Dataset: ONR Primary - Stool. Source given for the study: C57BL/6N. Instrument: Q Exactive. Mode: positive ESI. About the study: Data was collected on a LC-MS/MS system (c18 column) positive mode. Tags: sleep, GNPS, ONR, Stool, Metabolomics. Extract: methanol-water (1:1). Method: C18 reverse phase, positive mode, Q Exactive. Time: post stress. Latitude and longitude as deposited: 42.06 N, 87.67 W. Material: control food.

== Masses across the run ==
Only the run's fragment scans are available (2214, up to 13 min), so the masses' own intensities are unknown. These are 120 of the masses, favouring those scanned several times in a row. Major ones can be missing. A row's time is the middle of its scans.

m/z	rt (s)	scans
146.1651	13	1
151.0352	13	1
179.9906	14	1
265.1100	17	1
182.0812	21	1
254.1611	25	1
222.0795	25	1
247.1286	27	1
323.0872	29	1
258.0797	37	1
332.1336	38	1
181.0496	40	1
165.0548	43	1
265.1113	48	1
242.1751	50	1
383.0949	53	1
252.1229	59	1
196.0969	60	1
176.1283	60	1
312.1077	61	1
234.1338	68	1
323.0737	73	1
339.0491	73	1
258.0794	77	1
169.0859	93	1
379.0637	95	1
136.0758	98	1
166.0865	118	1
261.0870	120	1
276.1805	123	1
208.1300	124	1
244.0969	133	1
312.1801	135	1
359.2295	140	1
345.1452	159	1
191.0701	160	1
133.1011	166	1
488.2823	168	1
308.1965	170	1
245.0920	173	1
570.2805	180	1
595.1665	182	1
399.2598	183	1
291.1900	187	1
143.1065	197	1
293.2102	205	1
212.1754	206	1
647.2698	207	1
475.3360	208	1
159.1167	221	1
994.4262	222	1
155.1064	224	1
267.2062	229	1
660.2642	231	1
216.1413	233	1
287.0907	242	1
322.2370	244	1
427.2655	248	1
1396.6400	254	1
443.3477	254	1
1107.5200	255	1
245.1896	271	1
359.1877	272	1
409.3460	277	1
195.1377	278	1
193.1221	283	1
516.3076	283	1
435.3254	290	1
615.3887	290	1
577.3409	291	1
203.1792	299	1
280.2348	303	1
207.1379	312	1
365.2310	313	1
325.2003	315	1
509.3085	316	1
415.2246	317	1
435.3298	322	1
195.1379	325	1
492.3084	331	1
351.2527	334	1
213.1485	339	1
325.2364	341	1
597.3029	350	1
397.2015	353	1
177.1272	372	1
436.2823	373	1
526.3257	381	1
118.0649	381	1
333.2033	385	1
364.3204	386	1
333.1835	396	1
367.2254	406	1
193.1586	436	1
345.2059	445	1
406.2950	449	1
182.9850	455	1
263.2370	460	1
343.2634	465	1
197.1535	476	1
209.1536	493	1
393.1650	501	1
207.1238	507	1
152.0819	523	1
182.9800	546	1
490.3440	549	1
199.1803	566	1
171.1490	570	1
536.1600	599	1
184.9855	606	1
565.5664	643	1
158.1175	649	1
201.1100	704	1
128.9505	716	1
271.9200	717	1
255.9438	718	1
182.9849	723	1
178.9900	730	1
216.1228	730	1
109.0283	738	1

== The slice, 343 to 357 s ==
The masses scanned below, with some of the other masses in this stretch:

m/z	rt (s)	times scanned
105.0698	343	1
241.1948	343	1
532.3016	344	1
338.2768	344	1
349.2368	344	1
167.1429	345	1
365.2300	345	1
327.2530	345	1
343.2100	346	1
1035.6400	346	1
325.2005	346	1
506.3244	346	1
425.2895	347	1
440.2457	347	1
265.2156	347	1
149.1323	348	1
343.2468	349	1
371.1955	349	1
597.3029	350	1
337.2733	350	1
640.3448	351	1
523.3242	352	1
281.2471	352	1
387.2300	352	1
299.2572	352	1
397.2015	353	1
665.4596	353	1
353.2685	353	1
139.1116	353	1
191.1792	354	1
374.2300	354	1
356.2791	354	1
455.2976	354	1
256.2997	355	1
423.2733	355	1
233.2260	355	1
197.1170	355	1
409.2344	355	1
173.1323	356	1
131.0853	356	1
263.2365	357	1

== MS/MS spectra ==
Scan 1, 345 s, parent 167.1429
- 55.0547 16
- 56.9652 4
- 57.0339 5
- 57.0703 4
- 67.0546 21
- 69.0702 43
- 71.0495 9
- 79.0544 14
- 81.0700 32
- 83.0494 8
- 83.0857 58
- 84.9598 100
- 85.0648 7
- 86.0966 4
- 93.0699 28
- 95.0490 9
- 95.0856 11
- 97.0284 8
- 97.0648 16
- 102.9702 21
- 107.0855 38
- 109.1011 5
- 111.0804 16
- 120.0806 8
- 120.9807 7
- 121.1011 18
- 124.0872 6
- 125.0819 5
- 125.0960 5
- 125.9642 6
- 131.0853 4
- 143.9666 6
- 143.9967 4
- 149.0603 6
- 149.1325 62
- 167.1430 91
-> The ion is C11H19O+.
Fragment ions:
- 55.0547 = C4H7+
- 57.0339 = C3H5O+
- 57.0703 = C4H9+
- 67.0546 = C5H7+
- 69.0702 = C5H9+ loss of C6H10O
- 71.0495 = C4H7O+ loss of C7H12
- 79.0544 = C6H7+ loss of C5H12O
- 81.0700 = C6H9+ loss of C5H10O
- 83.0494 = C5H7O+ loss of C6H12
- 83.0857 = C6H11+ loss of C5H8O
- 85.0648 = C5H9O+ loss of C6H10
- 93.0699 = C7H9+ loss of C4H10O
- 95.0490 = C6H7O+ loss of C5H12
- 95.0856 = C7H11+ loss of C4H8O
- 97.0648 = C6H9O+ loss of C5H10
- 107.0855 = C8H11+ loss of C3H8O
- 109.1011 = C8H13+ loss of C3H6O
- 111.0804 = C7H11O+ loss of C4H8
- 121.1011 = C9H13+ loss of C2H6O
- 125.0960 = C8H13O+ loss of C3H6
- 149.1325 = C11H17+ loss of H2O
- 167.1430 = C11H19O+ (precursor)

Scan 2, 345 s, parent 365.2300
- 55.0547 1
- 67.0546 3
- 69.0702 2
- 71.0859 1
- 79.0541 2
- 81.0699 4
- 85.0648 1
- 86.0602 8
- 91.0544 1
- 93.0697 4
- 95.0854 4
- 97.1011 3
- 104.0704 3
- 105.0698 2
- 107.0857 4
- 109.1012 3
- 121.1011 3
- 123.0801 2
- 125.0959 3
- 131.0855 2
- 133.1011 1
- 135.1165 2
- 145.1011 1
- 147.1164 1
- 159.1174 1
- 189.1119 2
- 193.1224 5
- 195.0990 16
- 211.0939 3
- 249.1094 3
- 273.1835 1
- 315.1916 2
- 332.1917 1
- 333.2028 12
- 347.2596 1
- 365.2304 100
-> Likely formula C19H34O5 ([M+Na]+, ion C19H34NaO5+). This ion alone may not settle the call.
Fragment ions:
- 55.0547 = C4H7+
- 67.0546 = C5H7+
- 69.0702 = C5H9+
- 71.0859 = C5H11+
- 79.0541 = C6H7+
- 81.0699 = C6H9+
- 85.0648 = C5H9O+
- 91.0544 = C7H7+
- 93.0697 = C7H9+
- 95.0854 = C7H11+
- 97.1011 = C7H13+
- 105.0698 = C8H9+
- 107.0857 = C8H11+
- 109.1012 = C8H13+
- 121.1011 = C9H13+
- 123.0801 = C8H11O+
- 125.0959 = C8H13O+
- 131.0855 = C10H11+
- 133.1011 = C10H13+
- 135.1165 = C10H15+
- 145.1011 = C11H13+
- 147.1164 = C11H15+
- 159.1174 = C12H15+
- 189.1119 = C9H17O4+
- 193.1224 = C12H17O2+
- 195.0990 = C9H16NaO3+
- 211.0939 = C9H16NaO4+
- 249.1094 = C12H18NaO4+
- 273.1835 = C16H26NaO2+ loss of C3H8O3
- 333.2028 = C18H30NaO4+ loss of CH4O
- 365.2304 = C19H34NaO5+ (precursor)

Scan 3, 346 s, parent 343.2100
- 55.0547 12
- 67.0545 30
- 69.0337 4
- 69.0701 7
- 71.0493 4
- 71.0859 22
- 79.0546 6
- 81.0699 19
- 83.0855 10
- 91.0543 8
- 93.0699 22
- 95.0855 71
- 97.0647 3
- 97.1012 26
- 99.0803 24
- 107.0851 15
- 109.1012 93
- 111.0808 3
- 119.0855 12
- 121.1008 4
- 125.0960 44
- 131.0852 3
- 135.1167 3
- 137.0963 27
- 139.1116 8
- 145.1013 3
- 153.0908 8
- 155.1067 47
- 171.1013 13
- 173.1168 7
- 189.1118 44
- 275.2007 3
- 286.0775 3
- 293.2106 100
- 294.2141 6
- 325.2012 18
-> Likely formula C18H30O6 ([M+H]+, ion C18H31O6+).
Fragment ions:
- 55.0547 = C4H7+
- 67.0545 = C5H7+
- 69.0701 = C5H9+
- 71.0859 = C5H11+
- 79.0546 = C6H7+
- 81.0699 = C6H9+
- 83.0855 = C6H11+
- 91.0543 = C7H7+
- 93.0699 = C7H9+
- 95.0855 = C7H11+
- 97.1012 = C7H13+
- 99.0803 = C6H11O+
- 107.0851 = C8H11+
- 109.1012 = C8H13+
- 119.0855 = C9H11+
- 125.0960 = C8H13O+
- 137.0963 = C9H13O+
- 139.1116 = C9H15O+
- 153.0908 = C9H13O2+
- 155.1067 = C9H15O2+
- 171.1013 = C9H15O3+
- 173.1168 = C9H17O3+
- 189.1118 = C9H17O4+
- 325.2012 = C18H29O5+ loss of H2O

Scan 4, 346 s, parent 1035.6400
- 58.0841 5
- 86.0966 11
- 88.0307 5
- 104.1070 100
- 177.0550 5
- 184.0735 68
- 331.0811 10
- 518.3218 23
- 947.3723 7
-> Probably LPC 18:3, C26H48NO7P, as [2M+H]+. This ion alone may not settle the call.
Fragment ions:
- 86.0966 = C5H12N+
- 104.1070 = C5H14NO+
- 184.0735 = C5H15NO4P+

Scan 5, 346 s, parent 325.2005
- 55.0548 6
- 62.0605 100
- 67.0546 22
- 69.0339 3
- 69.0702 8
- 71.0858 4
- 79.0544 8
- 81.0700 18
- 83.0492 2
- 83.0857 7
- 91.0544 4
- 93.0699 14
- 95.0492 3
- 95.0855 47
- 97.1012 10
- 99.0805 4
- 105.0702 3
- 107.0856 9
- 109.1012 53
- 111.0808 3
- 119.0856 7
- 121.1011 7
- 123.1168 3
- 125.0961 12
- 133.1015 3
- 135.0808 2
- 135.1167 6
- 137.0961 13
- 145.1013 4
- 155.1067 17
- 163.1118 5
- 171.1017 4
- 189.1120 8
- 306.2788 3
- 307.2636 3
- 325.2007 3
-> Elutes with scan 3, and the two masses fit one molecule, C18H30O6, as [M+H]+ there and [M+H-H2O]+ here. So this ion is probably C18H29O5+.
Fragment ions:
- 55.0548 = C4H7+
- 67.0546 = C5H7+
- 69.0702 = C5H9+
- 79.0544 = C6H7+
- 81.0700 = C6H9+
- 83.0857 = C6H11+
- 91.0544 = C7H7+
- 93.0699 = C7H9+
- 95.0855 = C7H11+
- 97.1012 = C7H13+
- 107.0856 = C8H11+
- 109.1012 = C8H13+
- 119.0856 = C9H11+
- 121.1011 = C9H13+
- 125.0961 = C8H13O+
- 135.1167 = C10H15+
- 137.0961 = C9H13O+
- 155.1067 = C9H15O2+
- 163.1118 = C11H15O+
- 189.1120 = C9H17O4+
- 325.2007 = C18H29O5+ (precursor)

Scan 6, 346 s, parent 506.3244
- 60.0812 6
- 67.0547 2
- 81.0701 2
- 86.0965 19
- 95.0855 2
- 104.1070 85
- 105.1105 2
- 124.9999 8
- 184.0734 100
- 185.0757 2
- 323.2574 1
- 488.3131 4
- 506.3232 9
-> Lipid: LPC 17:2 (C25H48NO7P, [M+H]+).
Fragment ions:
- 60.0812 = C3H10N+
- 86.0965 = C5H12N+
- 104.1070 = C5H14NO+
- 124.9999 = C2H6O4P+
- 184.0734 = C5H15NO4P+
- 488.3131 = C25H47NO6P+ loss of H2O
- 506.3232 = C25H49NO7P+ (precursor)

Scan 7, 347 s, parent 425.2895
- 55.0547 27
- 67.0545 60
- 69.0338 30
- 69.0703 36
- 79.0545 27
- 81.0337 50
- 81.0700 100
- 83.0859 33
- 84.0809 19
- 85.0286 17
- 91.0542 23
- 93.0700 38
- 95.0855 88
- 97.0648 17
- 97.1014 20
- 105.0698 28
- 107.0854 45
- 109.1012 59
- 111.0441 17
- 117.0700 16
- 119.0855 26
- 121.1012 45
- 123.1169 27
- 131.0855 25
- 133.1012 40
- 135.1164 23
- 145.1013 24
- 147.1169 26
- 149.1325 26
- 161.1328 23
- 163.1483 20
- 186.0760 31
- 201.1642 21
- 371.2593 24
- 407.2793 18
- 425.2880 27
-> Precursor ion composition C24H41O6+; no structure assigned.
Fragment ions:
- 55.0547 = C4H7+
- 67.0545 = C5H7+
- 69.0338 = C4H5O+
- 69.0703 = C5H9+
- 79.0545 = C6H7+
- 81.0337 = C5H5O+
- 81.0700 = C6H9+
- 83.0859 = C6H11+
- 85.0286 = C4H5O2+
- 91.0542 = C7H7+
- 93.0700 = C7H9+
- 95.0855 = C7H11+
- 97.0648 = C6H9O+
- 97.1014 = C7H13+
- 105.0698 = C8H9+
- 107.0854 = C8H11+
- 109.1012 = C8H13+
- 111.0441 = C6H7O2+
- 117.0700 = C9H9+
- 119.0855 = C9H11+
- 121.1012 = C9H13+
- 123.1169 = C9H15+
- 131.0855 = C10H11+
- 133.1012 = C10H13+
- 135.1164 = C10H15+
- 145.1013 = C11H13+
- 147.1169 = C11H15+
- 149.1325 = C11H17+
- 161.1328 = C12H17+
- 163.1483 = C12H19+
- 201.1642 = C15H21+
- 371.2593 = C24H35O3+ loss of 3 H2O
- 407.2793 = C24H39O5+ loss of H2O
- 425.2880 = C24H41O6+ (precursor)

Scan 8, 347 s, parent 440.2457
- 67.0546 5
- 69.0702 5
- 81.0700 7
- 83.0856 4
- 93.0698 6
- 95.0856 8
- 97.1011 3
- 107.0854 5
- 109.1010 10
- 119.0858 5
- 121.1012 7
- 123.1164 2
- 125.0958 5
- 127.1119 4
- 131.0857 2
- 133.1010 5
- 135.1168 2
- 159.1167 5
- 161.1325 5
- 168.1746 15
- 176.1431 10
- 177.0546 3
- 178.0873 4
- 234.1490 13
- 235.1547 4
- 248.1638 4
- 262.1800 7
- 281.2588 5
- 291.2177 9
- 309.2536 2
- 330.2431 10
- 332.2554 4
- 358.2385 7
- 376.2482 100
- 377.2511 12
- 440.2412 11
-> Ranked ion formulas (unconfirmed): C23H38NO5S+, score 0.88. Assuming C23H38NO5S+: fragments: 376.2482 C22H34NO4+, 358.2385 C22H32NO3+, 330.2431 C21H32NO2+, 291.2177 C15H31O5+, 262.1800 C16H24NO2+, 248.1638 C15H22NO2+, 234.1490 C14H20NO2+, 176.1431 C12H18N+, 168.1746 C11H22N+, 161.1325 C12H17+, 159.1167 C12H15+, 133.1010 C10H13+, 127.1119 C8H15O+, 125.0958 C8H13O+, 121.1012 C9H13+, 119.0858 C9H11+, 109.1010 C8H13+, 107.0854 C8H11+, 95.0856 C7H11+, 93.0698 C7H9+, 81.0700 C6H9+, 69.0702 C5H9+, 67.0546 C5H7+.

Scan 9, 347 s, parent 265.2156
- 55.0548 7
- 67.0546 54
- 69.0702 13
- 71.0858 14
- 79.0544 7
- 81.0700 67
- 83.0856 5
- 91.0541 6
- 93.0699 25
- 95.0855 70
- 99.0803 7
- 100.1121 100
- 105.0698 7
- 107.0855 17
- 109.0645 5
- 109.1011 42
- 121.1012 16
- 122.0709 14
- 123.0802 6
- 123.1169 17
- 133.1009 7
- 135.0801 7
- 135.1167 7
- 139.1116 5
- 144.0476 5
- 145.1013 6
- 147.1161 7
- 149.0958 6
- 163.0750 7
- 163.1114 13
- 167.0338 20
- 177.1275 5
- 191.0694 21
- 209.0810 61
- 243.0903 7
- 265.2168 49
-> The ion is C17H29O2+.
Fragment ions:
- 55.0548 = C4H7+
- 67.0546 = C5H7+
- 69.0702 = C5H9+
- 71.0858 = C5H11+
- 79.0544 = C6H7+
- 81.0700 = C6H9+
- 83.0856 = C6H11+
- 91.0541 = C7H7+
- 93.0699 = C7H9+
- 95.0855 = C7H11+
- 99.0803 = C6H11O+
- 105.0698 = C8H9+
- 107.0855 = C8H11+
- 109.0645 = C7H9O+
- 109.1011 = C8H13+
- 121.1012 = C9H13+
- 123.0802 = C8H11O+
- 123.1169 = C9H15+
- 133.1009 = C10H13+
- 135.0801 = C9H11O+
- 135.1167 = C10H15+
- 139.1116 = C9H15O+
- 145.1013 = C11H13+
- 147.1161 = C11H15+
- 149.0958 = C10H13O+
- 163.1114 = C11H15O+
- 177.1275 = C12H17O+ loss of C5H12O
- 265.2168 = C17H29O2+ (precursor)

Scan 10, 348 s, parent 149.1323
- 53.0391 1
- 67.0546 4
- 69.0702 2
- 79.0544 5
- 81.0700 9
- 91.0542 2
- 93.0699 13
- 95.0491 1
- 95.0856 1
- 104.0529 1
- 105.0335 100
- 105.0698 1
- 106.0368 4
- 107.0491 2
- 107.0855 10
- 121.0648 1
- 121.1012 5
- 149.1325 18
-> The ion is C11H17+.

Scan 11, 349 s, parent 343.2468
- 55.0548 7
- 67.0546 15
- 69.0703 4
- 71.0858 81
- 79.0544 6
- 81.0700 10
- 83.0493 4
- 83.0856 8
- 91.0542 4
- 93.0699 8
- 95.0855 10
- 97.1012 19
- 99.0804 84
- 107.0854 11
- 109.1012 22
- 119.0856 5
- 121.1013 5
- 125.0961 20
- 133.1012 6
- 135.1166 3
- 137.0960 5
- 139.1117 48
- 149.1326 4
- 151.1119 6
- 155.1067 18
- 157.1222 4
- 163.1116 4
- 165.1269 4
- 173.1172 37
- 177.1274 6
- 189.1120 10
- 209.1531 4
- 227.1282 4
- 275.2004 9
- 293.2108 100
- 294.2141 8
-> Appears at about the same time as scan 2, and the two masses fit one molecule, C19H34O5, as [M+Na]+ there and [M+H]+ here. The ion is then C19H35O5+.
Fragment ions:
- 55.0548 = C4H7+
- 67.0546 = C5H7+
- 71.0858 = C5H11+
- 79.0544 = C6H7+
- 81.0700 = C6H9+
- 83.0856 = C6H11+
- 91.0542 = C7H7+
- 93.0699 = C7H9+
- 95.0855 = C7H11+
- 97.1012 = C7H13+
- 99.0804 = C6H11O+
- 107.0854 = C8H11+
- 109.1012 = C8H13+
- 119.0856 = C9H11+
- 121.1013 = C9H13+
- 125.0961 = C8H13O+
- 133.1012 = C10H13+
- 137.0960 = C9H13O+
- 139.1117 = C9H15O+
- 149.1326 = C11H17+
- 151.1119 = C10H15O+
- 155.1067 = C9H15O2+
- 173.1172 = C9H17O3+
- 177.1274 = C12H17O+
- 189.1120 = C9H17O4+
- 275.2004 = C18H27O2+
- 293.2108 = C18H29O3+

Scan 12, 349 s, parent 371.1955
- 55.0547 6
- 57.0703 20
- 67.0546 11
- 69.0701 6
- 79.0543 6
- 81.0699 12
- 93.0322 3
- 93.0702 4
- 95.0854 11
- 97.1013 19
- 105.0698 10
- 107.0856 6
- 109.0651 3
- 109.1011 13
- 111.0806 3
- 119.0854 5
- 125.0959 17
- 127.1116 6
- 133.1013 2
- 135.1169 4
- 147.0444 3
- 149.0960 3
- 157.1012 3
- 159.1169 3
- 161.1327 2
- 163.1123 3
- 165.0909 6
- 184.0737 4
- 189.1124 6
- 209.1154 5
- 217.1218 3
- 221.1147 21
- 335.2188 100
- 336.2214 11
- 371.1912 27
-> Likely formula C18H33ClO4 ([M+Na]+, ion C18H33ClNaO4+).
Fragment ions:
- 55.0547 = C4H7+
- 57.0703 = C4H9+
- 67.0546 = C5H7+
- 69.0701 = C5H9+
- 79.0543 = C6H7+
- 81.0699 = C6H9+
- 93.0702 = C7H9+
- 95.0854 = C7H11+
- 97.1013 = C7H13+
- 105.0698 = C8H9+
- 107.0856 = C8H11+
- 109.1011 = C8H13+
- 119.0854 = C9H11+
- 125.0959 = C8H13O+
- 127.1116 = C8H15O+
- 135.1169 = C10H15+
- 165.0909 = C10H13O2+
- 189.1124 = C9H17O4+
- 209.1154 = C10H18NaO3+
- 221.1147 = C11H18NaO3+
- 335.2188 = C18H32NaO4+ loss of HCl
Chance of each structure for C18H33ClO4 [M+Na]+:
- CCCCCC(O)C(Cl)C=CC(O)CCCCCCCC(=O)O (in silico), p=5%
- CCCCCC(O)C=CC(Cl)C(O)CCCCCCCC(=O)O (in silico), p=3%
- CCCCCC(Cl)C(O)C=CC(O)CCCCCCCC(=O)O (in silico), p=3%
- other, p=89%

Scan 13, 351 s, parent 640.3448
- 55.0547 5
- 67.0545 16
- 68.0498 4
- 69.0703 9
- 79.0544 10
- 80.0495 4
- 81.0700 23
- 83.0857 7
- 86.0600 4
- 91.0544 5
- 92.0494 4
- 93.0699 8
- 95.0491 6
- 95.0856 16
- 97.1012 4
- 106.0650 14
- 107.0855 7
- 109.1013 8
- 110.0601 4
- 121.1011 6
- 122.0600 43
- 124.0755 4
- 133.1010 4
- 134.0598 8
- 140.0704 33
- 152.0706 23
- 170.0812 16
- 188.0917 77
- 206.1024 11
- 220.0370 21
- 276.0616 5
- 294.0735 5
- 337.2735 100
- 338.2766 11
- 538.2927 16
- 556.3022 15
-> Likely formula C29H54NO12P ([M+H]+, ion C29H55NO12P+).
Fragment ions:
- 55.0547 = C4H7+
- 67.0545 = C5H7+
- 68.0498 = C4H6N+
- 69.0703 = C5H9+
- 79.0544 = C6H7+
- 80.0495 = C5H6N+
- 81.0700 = C6H9+
- 83.0857 = C6H11+
- 86.0600 = C4H8NO+
- 91.0544 = C7H7+
- 93.0699 = C7H9+
- 95.0491 = C6H7O+
- 95.0856 = C7H11+
- 97.1012 = C7H13+
- 106.0650 = C7H8N+
- 107.0855 = C8H11+
- 109.1013 = C8H13+
- 110.0601 = C6H8NO+
- 121.1011 = C9H13+
- 122.0600 = C7H8NO+
- 124.0755 = C7H10NO+
- 134.0598 = C8H8NO+
- 140.0704 = C7H10NO2+
- 152.0706 = C8H10NO2+
- 170.0812 = C8H12NO3+
- 188.0917 = C8H14NO4+
- 206.1024 = C8H16NO5+
- 220.0370 = C7H11NO5P+
- 294.0735 = C10H17NO7P+
- 337.2735 = C21H37O3+
- 538.2927 = C28H45NO7P+
- 556.3022 = C28H47NO8P+
Chance of each structure for C29H54NO12P [M+H]+:
- CCCCCC=CCC=CCCCCCCCC(=O)OCC(O)COP(=O)(O)OCCNCC1(O)OCC(O)C(O)C1O, p=39%
- CCCCCC=CCC=CCCCCCCCC(=O)OC(CO)COP(=O)(O)OCCNCC1(O)OCC(O)C(O)C1O, p=27%
- Hexosyl LPE 18:2, CCCCCC=CCC=CCCCCCCCC(=O)OC(CO)COP(=O)(O)OCCNC1OC(CO)C(O)C(O)C1O, p=6%
- other, p=28%

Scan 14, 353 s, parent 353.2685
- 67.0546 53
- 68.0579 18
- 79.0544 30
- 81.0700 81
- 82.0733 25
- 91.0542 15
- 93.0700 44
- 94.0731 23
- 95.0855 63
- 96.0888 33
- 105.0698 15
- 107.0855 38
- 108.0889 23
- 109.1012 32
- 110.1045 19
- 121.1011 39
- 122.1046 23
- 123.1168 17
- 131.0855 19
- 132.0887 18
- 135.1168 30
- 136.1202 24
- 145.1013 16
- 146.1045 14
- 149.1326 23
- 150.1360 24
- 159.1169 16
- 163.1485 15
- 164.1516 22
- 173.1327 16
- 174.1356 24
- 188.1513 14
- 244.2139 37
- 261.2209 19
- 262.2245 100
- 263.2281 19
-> The ion is C21H37O4+.
Fragment ions:
- 67.0546 = C5H7+
- 79.0544 = C6H7+
- 81.0700 = C6H9+
- 91.0542 = C7H7+
- 93.0700 = C7H9+
- 95.0855 = C7H11+
- 105.0698 = C8H9+
- 107.0855 = C8H11+
- 109.1012 = C8H13+
- 121.1011 = C9H13+
- 123.1168 = C9H15+
- 131.0855 = C10H11+
- 135.1168 = C10H15+
- 145.1013 = C11H13+
- 149.1326 = C11H17+
- 159.1169 = C12H15+
- 163.1485 = C12H19+
- 173.1327 = C13H17+
- 261.2209 = C18H29O+ loss of C3H8O3

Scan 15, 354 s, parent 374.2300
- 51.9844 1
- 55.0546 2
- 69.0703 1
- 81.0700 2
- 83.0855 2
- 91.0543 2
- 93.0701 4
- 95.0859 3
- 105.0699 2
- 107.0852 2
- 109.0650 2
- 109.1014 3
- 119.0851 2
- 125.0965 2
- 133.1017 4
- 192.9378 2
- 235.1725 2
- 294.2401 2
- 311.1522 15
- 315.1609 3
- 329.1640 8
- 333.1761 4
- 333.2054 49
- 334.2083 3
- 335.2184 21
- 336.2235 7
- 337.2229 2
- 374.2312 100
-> The ion is C20H33NNaO4+. This ion alone may not settle the call.
Fragment ions:
- 81.0700 = C6H9+
- 83.0855 = C6H11+
- 93.0701 = C7H9+
- 95.0859 = C7H11+
- 107.0852 = C8H11+
- 109.0650 = C7H9O+
- 109.1014 = C8H13+
- 119.0851 = C9H11+
- 125.0965 = C8H13O+
- 133.1017 = C10H13+
- 333.2054 = C20H29O4+
- 335.2184 = C18H32NaO4+ loss of C2HN
- 374.2312 = C20H33NNaO4+ (precursor)

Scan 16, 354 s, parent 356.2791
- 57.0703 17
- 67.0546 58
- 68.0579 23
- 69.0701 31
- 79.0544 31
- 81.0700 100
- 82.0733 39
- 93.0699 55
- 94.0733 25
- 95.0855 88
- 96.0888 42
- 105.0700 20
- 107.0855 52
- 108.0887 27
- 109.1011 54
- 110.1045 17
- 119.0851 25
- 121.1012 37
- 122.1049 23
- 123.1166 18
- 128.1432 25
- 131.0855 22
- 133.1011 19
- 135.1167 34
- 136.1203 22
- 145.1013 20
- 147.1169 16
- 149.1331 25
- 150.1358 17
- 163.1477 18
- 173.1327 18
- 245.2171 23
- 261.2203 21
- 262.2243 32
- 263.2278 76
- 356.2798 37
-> The ion is C20H38NO4+.
Fragment ions:
- 57.0703 = C4H9+
- 67.0546 = C5H7+
- 69.0701 = C5H9+
- 79.0544 = C6H7+
- 81.0700 = C6H9+
- 93.0699 = C7H9+
- 95.0855 = C7H11+
- 105.0700 = C8H9+
- 107.0855 = C8H11+
- 109.1011 = C8H13+
- 119.0851 = C9H11+
- 121.1012 = C9H13+
- 123.1166 = C9H15+
- 131.0855 = C10H11+
- 133.1011 = C10H13+
- 135.1167 = C10H15+
- 145.1013 = C11H13+
- 147.1169 = C11H15+
- 149.1331 = C11H17+
- 163.1477 = C12H19+
- 173.1327 = C13H17+
- 261.2203 = C18H29O+
- 356.2798 = C20H38NO4+ (precursor)

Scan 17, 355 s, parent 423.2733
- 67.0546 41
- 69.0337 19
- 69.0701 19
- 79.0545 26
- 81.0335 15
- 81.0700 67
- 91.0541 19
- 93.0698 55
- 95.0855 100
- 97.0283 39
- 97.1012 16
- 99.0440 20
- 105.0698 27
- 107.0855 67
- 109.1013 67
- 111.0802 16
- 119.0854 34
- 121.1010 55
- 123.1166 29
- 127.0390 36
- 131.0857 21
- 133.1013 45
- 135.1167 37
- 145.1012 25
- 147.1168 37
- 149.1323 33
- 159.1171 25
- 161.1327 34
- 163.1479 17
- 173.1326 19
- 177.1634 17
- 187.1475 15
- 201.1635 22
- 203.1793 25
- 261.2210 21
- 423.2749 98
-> The ion is C24H39O6+.
Fragment ions:
- 67.0546 = C5H7+
- 69.0337 = C4H5O+
- 69.0701 = C5H9+
- 79.0545 = C6H7+
- 81.0335 = C5H5O+
- 81.0700 = C6H9+
- 91.0541 = C7H7+
- 93.0698 = C7H9+
- 95.0855 = C7H11+
- 97.0283 = C5H5O2+
- 97.1012 = C7H13+
- 99.0440 = C5H7O2+
- 105.0698 = C8H9+
- 107.0855 = C8H11+
- 109.1013 = C8H13+
- 111.0802 = C7H11O+
- 119.0854 = C9H11+
- 121.1010 = C9H13+
- 123.1166 = C9H15+
- 127.0390 = C6H7O3+
- 131.0857 = C10H11+
- 133.1013 = C10H13+
- 135.1167 = C10H15+
- 145.1012 = C11H13+
- 147.1168 = C11H15+
- 149.1323 = C11H17+
- 159.1171 = C12H15+
- 161.1327 = C12H17+
- 163.1479 = C12H19+
- 173.1326 = C13H17+
- 177.1634 = C13H21+
- 187.1475 = C14H19+
- 201.1635 = C15H21+
- 203.1793 = C15H23+
- 261.2210 = C18H29O+
- 423.2749 = C24H39O6+ (precursor)

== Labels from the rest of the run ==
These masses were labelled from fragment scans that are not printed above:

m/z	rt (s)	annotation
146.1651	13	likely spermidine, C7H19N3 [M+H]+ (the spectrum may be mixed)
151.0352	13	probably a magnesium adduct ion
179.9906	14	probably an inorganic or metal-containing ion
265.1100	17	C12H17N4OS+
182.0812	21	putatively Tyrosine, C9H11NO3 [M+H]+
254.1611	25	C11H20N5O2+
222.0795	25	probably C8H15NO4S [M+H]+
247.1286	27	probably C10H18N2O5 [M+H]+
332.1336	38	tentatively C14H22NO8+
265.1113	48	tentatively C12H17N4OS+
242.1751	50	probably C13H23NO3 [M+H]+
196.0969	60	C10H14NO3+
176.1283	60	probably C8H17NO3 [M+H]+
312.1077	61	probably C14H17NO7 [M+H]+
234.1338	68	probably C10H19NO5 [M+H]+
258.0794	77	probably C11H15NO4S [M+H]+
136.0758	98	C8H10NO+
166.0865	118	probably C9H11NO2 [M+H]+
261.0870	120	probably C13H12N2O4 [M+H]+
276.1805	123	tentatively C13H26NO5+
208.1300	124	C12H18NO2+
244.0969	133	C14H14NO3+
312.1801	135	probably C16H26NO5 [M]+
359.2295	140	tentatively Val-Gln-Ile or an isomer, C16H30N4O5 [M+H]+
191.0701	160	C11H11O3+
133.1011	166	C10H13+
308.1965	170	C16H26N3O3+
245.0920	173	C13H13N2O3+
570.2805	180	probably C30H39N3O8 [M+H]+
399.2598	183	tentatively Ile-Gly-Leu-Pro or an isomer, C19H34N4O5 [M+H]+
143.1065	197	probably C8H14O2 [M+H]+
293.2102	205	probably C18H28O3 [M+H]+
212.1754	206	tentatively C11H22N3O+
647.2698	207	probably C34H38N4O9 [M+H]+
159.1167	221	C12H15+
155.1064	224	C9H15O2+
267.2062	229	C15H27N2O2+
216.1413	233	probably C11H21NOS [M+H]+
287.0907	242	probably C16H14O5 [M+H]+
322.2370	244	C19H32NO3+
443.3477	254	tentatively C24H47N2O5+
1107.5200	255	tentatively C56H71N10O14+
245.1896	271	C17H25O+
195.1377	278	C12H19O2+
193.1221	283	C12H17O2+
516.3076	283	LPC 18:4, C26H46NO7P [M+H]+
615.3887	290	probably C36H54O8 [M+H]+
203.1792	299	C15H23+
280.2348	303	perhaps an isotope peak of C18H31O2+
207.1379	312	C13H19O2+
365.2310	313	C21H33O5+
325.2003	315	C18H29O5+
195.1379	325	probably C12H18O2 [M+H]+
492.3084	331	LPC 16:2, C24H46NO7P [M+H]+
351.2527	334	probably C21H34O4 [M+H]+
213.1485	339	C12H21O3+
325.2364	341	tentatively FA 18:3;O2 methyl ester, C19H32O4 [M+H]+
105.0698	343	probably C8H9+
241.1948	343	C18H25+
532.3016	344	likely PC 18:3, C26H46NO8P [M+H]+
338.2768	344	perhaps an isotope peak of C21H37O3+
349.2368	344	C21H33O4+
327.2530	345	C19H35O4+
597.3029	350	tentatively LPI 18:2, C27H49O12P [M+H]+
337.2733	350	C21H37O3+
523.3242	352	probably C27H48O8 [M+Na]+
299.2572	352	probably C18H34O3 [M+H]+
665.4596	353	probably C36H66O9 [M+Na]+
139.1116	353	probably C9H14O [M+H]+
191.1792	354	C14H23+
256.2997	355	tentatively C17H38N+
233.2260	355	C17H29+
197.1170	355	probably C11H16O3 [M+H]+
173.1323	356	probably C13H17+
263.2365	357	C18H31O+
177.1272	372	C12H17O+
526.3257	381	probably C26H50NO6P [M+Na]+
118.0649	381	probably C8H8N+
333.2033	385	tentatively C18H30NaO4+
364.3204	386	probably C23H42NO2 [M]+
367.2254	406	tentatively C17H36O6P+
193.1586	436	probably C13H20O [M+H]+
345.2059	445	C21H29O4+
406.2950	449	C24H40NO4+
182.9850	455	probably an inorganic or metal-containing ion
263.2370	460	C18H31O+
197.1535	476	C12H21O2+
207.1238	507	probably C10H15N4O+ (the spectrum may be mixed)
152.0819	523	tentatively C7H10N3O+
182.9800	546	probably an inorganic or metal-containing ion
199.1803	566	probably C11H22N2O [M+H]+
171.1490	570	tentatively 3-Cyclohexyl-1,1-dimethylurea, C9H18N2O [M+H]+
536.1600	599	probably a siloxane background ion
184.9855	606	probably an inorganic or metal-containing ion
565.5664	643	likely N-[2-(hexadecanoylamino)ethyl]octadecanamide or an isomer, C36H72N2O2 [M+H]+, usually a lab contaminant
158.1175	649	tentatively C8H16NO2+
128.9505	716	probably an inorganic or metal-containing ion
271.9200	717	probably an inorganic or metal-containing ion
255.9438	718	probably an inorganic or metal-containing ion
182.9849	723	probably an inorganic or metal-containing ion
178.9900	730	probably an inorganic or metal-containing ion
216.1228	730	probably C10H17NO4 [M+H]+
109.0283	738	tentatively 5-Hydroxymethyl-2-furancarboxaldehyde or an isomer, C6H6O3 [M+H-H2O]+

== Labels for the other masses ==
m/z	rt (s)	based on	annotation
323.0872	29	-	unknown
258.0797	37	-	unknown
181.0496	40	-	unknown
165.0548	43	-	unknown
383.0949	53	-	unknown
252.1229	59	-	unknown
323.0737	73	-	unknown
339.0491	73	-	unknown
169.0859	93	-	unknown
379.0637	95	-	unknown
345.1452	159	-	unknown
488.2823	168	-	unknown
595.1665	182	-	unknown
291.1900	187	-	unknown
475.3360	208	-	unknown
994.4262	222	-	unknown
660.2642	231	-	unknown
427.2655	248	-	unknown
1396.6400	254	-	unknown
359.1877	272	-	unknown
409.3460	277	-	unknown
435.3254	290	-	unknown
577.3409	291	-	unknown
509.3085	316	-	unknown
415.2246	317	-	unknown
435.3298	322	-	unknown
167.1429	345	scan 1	C11H19O+
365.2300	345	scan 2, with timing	probably [M+Na]+ of the molecule that gives 343.2468 (C19H34O5)
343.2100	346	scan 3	probably C18H30O6 [M+H]+
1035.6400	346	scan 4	likely LPC 18:3, C26H48NO7P [2M+H]+
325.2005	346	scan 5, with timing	probably [M+H-H2O]+ of the molecule that gives 343.2100 (C18H30O6)
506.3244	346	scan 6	LPC 17:2, C25H48NO7P [M+H]+
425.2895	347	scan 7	C24H41O6+
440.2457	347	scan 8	unknown
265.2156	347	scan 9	C17H29O2+
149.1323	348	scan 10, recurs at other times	probably C11H17+ (perhaps background, or a peak's tail)
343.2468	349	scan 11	probably C19H34O5 [M+H]+
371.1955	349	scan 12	probably C18H33ClO4 [M+Na]+
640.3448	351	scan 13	probably C29H54NO12P [M+H]+
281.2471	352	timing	probably [M+H-H2O]+ of the molecule that gives 299.2572 (C18H34O3)
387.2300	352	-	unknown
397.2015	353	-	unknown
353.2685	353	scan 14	C21H37O4+
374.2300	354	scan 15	probably C20H33NNaO4+
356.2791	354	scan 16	C20H38NO4+
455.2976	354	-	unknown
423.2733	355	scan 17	C24H39O6+
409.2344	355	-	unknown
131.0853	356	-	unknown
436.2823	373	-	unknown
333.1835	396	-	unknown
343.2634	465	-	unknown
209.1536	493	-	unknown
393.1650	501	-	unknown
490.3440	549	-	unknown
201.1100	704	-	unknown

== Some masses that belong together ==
- At 346 s, 2 masses probably come from one molecule, C18H30O6: 343.2100 [M+H]+ and 325.2005 [M+H-H2O]+.
- At 349 s, 2 masses probably come from one molecule, C19H34O5: 343.2468 [M+H]+ and 365.2300 [M+Na]+.
- At 352 s, 2 masses probably come from one molecule, C18H34O3: 299.2572 [M+H]+ and 281.2471 [M+H-H2O]+.